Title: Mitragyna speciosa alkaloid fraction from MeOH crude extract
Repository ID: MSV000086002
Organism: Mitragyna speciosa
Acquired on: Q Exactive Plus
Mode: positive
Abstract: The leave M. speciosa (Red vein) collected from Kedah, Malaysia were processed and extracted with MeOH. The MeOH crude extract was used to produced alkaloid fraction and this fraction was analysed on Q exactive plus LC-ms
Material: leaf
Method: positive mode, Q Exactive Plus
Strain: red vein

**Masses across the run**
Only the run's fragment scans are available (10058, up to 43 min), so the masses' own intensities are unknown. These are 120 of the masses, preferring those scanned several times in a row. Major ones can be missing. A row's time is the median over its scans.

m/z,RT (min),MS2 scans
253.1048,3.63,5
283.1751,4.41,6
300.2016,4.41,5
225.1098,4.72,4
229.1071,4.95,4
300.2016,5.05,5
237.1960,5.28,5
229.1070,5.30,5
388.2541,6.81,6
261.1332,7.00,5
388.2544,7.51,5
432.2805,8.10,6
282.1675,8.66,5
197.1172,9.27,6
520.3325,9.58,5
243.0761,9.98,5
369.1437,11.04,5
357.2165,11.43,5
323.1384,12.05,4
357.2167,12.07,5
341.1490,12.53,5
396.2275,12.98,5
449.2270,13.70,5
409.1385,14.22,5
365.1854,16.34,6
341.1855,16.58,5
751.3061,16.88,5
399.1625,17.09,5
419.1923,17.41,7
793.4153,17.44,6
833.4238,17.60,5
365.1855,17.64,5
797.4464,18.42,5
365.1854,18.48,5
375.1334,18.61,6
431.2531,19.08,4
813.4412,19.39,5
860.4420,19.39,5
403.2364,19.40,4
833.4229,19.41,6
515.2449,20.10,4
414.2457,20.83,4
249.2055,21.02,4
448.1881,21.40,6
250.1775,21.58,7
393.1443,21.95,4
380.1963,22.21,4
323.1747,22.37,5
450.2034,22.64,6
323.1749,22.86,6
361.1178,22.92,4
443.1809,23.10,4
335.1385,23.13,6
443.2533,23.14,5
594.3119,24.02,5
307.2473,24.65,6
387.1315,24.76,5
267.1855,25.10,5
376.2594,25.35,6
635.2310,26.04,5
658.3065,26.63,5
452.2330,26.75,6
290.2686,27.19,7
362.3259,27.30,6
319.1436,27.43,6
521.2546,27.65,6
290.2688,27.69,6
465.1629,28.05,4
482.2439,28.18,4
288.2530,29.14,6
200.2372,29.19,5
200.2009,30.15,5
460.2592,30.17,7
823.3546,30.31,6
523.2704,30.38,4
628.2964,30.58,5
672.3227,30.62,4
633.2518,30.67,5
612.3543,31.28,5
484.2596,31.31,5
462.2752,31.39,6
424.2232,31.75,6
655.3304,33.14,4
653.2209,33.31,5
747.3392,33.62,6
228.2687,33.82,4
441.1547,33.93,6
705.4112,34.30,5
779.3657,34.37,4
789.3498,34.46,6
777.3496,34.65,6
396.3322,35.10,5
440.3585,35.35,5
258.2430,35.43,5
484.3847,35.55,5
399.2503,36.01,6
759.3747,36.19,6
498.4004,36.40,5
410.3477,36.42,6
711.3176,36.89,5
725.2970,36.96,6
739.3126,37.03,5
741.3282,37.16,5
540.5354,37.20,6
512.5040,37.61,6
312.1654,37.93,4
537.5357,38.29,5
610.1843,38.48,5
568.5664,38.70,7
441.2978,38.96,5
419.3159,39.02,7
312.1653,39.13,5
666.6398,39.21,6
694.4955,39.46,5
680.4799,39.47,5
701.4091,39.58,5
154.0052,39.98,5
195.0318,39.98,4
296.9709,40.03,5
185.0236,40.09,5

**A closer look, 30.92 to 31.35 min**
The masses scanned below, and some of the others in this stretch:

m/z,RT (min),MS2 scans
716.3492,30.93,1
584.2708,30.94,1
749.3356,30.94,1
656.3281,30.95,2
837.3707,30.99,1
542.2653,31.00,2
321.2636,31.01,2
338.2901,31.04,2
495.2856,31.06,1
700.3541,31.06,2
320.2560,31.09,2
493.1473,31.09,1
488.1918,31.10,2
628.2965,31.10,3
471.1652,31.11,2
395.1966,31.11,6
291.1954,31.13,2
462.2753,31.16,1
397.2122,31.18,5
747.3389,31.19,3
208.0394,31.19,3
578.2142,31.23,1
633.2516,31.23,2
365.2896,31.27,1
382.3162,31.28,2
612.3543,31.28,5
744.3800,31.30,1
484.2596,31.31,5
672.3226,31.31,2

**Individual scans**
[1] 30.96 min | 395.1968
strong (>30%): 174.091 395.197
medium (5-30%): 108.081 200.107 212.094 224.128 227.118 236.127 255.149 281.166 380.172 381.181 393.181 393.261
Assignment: C23H27N2O4+; most likely C23H26N2O4 as [M+H]+. No structure assigned.

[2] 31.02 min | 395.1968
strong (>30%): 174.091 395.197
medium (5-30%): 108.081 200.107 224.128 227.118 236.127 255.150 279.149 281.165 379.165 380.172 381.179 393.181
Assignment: C23H27N2O4+; most likely C23H26N2O4 as [M+H]+. No structure assigned.

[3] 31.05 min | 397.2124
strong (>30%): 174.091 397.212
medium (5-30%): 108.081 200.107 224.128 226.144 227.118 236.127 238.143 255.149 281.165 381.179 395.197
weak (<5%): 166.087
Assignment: C23H29N2O4+; most likely C23H28N2O4 as [M+H]+. No structure assigned.
Structure candidates for C23H28N2O4 [M+H]+, most likely first:
  Paynantheine, C=CC1CN2CCc3c([nH]c4cccc(OC)c34)C2CC1C(=COC)C(=O)OC: 45%
  none of these: 55%

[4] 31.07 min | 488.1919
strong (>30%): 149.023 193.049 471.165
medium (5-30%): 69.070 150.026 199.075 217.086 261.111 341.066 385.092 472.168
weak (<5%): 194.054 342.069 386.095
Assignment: C25H30NO9+; most likely C25H26O9 as [M+NH4]+. No structure assigned.

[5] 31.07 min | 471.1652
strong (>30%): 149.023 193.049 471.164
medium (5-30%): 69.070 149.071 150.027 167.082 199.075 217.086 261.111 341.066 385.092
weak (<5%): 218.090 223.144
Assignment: Comes out with scan 4, and the two masses fit one molecule, C25H26O9, as [M+NH4]+ there and [M+H]+ here. So this ion is probably C25H27O9+.

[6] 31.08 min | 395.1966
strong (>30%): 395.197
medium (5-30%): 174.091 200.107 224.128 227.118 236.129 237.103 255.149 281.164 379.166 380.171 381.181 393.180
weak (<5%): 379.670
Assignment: C23H27N2O4+; most likely C23H26N2O4 as [M+H]+. No structure assigned.

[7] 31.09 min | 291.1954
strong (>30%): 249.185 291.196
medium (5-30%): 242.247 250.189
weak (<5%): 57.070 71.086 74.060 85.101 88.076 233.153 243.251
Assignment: Tentative composition C18H27O3+. This spectrum alone may not be enough to confirm it.

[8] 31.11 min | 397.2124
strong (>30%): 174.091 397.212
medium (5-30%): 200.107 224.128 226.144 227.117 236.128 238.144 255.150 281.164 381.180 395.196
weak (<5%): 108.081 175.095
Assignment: C23H29N2O4+; most likely C23H28N2O4 as [M+H]+. No structure assigned.
Structure candidates for C23H28N2O4 [M+H]+, most likely first:
  Paynantheine, C=CC1CN2CCc3c([nH]c4cccc(OC)c34)C2CC1C(=COC)C(=O)OC: 45%
  none of these: 55%

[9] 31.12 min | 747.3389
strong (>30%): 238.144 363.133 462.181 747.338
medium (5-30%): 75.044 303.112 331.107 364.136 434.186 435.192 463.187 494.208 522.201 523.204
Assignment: By mass alone: 75.044 C3H7O2+.

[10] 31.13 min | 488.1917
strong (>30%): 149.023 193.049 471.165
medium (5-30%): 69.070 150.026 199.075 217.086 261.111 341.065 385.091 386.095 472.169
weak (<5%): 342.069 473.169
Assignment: Peaks explained: 471.165 C25H27O9+, 149.023 C8H5O3+. C25H30NO9+; most likely C25H26O9 as [M+NH4]+. No structure assigned.

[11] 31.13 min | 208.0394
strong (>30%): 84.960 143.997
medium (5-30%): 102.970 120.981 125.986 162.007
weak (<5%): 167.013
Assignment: Likely calcium adduct ion: CaC7H10N3O2+.

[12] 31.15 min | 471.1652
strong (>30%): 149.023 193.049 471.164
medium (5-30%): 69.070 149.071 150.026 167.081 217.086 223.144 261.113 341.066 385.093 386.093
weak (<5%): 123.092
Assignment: Elutes with scan 4, and the two masses fit one molecule, C25H26O9, as [M+NH4]+ there and [M+H]+ here. That would make the ion C25H27O9+.

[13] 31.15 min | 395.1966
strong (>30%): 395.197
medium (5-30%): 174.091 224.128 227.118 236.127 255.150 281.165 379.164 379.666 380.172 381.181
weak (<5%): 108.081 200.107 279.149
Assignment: C23H27N2O4+; most likely C23H26N2O4 as [M+H]+. No structure assigned.

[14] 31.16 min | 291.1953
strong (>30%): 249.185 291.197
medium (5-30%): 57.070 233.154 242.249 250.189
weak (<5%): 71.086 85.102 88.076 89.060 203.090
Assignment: Composition C18H27O3+; not identified further.

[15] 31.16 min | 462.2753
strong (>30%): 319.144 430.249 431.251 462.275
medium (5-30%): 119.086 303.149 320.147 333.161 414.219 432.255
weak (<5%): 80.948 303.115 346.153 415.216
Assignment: Tentative composition C28H36N3O3+.

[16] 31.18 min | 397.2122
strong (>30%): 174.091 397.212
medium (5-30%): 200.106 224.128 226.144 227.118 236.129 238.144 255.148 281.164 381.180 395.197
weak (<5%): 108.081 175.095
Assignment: C23H29N2O4+; most likely C23H28N2O4 as [M+H]+. No structure assigned.
Structure candidates for C23H28N2O4 [M+H]+, most likely first:
  Paynantheine, C=CC1CN2CCc3c([nH]c4cccc(OC)c34)C2CC1C(=COC)C(=O)OC: 46%
  none of these: 54%

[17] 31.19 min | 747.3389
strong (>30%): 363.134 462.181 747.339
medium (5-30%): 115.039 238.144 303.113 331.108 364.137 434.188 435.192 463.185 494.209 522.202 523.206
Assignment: By mass alone: 115.039 C5H7O3+.

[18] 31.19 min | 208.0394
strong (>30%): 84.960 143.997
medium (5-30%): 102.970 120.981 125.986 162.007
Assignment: Likely calcium adduct ion: CaC7H10N3O2+.

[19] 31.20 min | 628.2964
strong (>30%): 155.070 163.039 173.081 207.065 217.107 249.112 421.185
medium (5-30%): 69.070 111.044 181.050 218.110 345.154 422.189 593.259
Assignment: Tentative formulas, best first: C30H46NO13+, score 0.53. The first would be C30H42O13 as [M+NH4]+. Mass differences fit H2O + NH3 to 593.259. By mass alone: 69.070 C5H9+.

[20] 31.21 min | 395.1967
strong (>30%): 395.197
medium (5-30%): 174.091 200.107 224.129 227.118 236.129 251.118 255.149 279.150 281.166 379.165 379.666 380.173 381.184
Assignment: C23H27N2O4+; most likely C23H26N2O4 as [M+H]+. No structure assigned.

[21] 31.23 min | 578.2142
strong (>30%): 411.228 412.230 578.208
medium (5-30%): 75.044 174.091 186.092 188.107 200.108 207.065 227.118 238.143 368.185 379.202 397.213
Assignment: By mass alone: 75.044 C3H7O2+.

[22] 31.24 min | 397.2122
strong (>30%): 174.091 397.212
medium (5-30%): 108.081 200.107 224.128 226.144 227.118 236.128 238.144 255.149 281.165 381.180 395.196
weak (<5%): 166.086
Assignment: C23H29N2O4+; most likely C23H28N2O4 as [M+H]+. No structure assigned.
Structure candidates for C23H28N2O4 [M+H]+, most likely first:
  Paynantheine, C=CC1CN2CCc3c([nH]c4cccc(OC)c34)C2CC1C(=COC)C(=O)OC: 45%
  none of these: 55%

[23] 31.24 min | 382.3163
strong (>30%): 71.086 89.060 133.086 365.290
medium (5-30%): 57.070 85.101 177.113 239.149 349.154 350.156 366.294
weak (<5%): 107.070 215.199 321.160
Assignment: Tentative composition C19H44NO6+.

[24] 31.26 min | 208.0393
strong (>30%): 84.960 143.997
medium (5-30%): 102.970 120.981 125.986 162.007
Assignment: Likely calcium adduct ion: CaC7H10N3O2+.

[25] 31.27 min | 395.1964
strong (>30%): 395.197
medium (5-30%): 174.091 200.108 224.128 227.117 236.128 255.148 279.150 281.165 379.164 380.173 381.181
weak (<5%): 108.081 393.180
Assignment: C23H27N2O4+; most likely C23H26N2O4 as [M+H]+. No structure assigned.

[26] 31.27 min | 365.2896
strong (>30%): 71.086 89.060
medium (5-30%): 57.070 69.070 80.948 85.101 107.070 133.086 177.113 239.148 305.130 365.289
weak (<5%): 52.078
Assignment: Fragment formulas: 133.086 C6H13O3+, 89.060 C4H9O2+, 85.101 C6H13+, 71.086 C5H11+. Composition C19H41O6+; not identified further. Likely class: Organooxygen compounds.

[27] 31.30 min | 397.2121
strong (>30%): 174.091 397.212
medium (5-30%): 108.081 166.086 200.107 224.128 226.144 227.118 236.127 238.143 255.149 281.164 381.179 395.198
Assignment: C23H29N2O4+; most likely C23H28N2O4 as [M+H]+. No structure assigned.
Structure candidates for C23H28N2O4 [M+H]+, most likely first:
  Paynantheine, C=CC1CN2CCc3c([nH]c4cccc(OC)c34)C2CC1C(=COC)C(=O)OC: 45%
  none of these: 55%

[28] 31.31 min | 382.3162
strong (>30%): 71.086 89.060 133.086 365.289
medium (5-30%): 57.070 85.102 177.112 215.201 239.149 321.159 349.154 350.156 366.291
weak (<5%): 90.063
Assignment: Assigned product ions: 365.289 C19H41O6+, 133.086 C6H13O3+, 89.060 C4H9O2+. Tentatively 3,6,9,12,15-Pentaoxatetracosan-1-ol, CCCCCCCCCOCCOCCOCCOCCOCCO or a related isomer (C19H40O6, [M+NH4]+). Likely class: Organooxygen compounds.
Structure candidates for C19H40O6 [M+NH4]+, most likely first:
  3,6,9,12,15-Pentaoxatetracosan-1-ol, CCCCCCCCCOCCOCCOCCOCCOCCO: 31%
  CC(C)CCCCCCOCCOCCOCCOCCOCCO: 6%
  CCC(C)CCCCCOCCOCCOCCOCCOCCO: 5%
  none of these: 58%

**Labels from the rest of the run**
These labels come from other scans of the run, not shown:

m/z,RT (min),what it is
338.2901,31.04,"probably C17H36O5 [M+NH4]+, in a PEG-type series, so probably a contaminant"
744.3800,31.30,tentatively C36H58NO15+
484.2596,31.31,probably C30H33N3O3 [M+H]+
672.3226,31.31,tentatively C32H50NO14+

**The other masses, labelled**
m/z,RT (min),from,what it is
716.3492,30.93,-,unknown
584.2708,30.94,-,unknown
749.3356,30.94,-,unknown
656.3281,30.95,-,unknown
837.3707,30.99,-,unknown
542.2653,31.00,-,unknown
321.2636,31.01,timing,"probably [M+H]+ of the molecule that gives 338.2901 (C17H36O5), in a PEG-type series, so probably a contaminant"
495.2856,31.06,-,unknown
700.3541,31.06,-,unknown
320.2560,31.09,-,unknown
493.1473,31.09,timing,probably [M+Na]+ of the molecule that gives 488.1918 (C25H26O9)
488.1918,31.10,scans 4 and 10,probably C25H26O9 [M+NH4]+
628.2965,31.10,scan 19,unknown
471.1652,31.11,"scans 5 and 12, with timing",probably [M+H]+ of the molecule that gives 488.1918 (C25H26O9)
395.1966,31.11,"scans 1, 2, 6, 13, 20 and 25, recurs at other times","probably C23H26N2O4 [M+H]+ (perhaps background, or a peak's tail)"
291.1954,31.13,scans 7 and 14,tentatively C18H27O3+
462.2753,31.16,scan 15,tentatively C28H36N3O3+
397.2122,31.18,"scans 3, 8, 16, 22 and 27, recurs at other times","probably C23H28N2O4 [M+H]+ (perhaps background, or a peak's tail)"
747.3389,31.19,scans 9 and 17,unknown
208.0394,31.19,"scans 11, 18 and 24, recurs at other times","probably a calcium adduct ion (perhaps background, or a peak's tail)"
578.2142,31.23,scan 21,unknown
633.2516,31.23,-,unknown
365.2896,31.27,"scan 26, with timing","probably [M+H]+ of the molecule that gives 382.3162 (tentatively 3,6,9,12,15-Pentaoxatetracosan-1-ol or an isomer), usually a lab contaminant"
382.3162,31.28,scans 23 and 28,"tentatively 3,6,9,12,15-Pentaoxatetracosan-1-ol or an isomer, C19H40O6 [M+NH4]+, usually a lab contaminant"
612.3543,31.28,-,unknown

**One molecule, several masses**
- At 31.04 min, 2 masses probably come from one molecule, C17H36O5, in a PEG-type series, so probably a contaminant: 338.2901 [M+NH4]+ and 321.2636 [M+H]+.
- At 31.10 min, 3 masses probably come from one molecule, C25H26O9: 488.1918 [M+NH4]+, 471.1652 [M+H]+ and 493.1473 [M+Na]+.
- At 31.28 min, 2 masses probably come from one molecule, tentatively 3,6,9,12,15-Pentaoxatetracosan-1-ol or an isomer (C19H40O6), usually a lab contaminant: 382.3162 [M+NH4]+ and 365.2896 [M+H]+.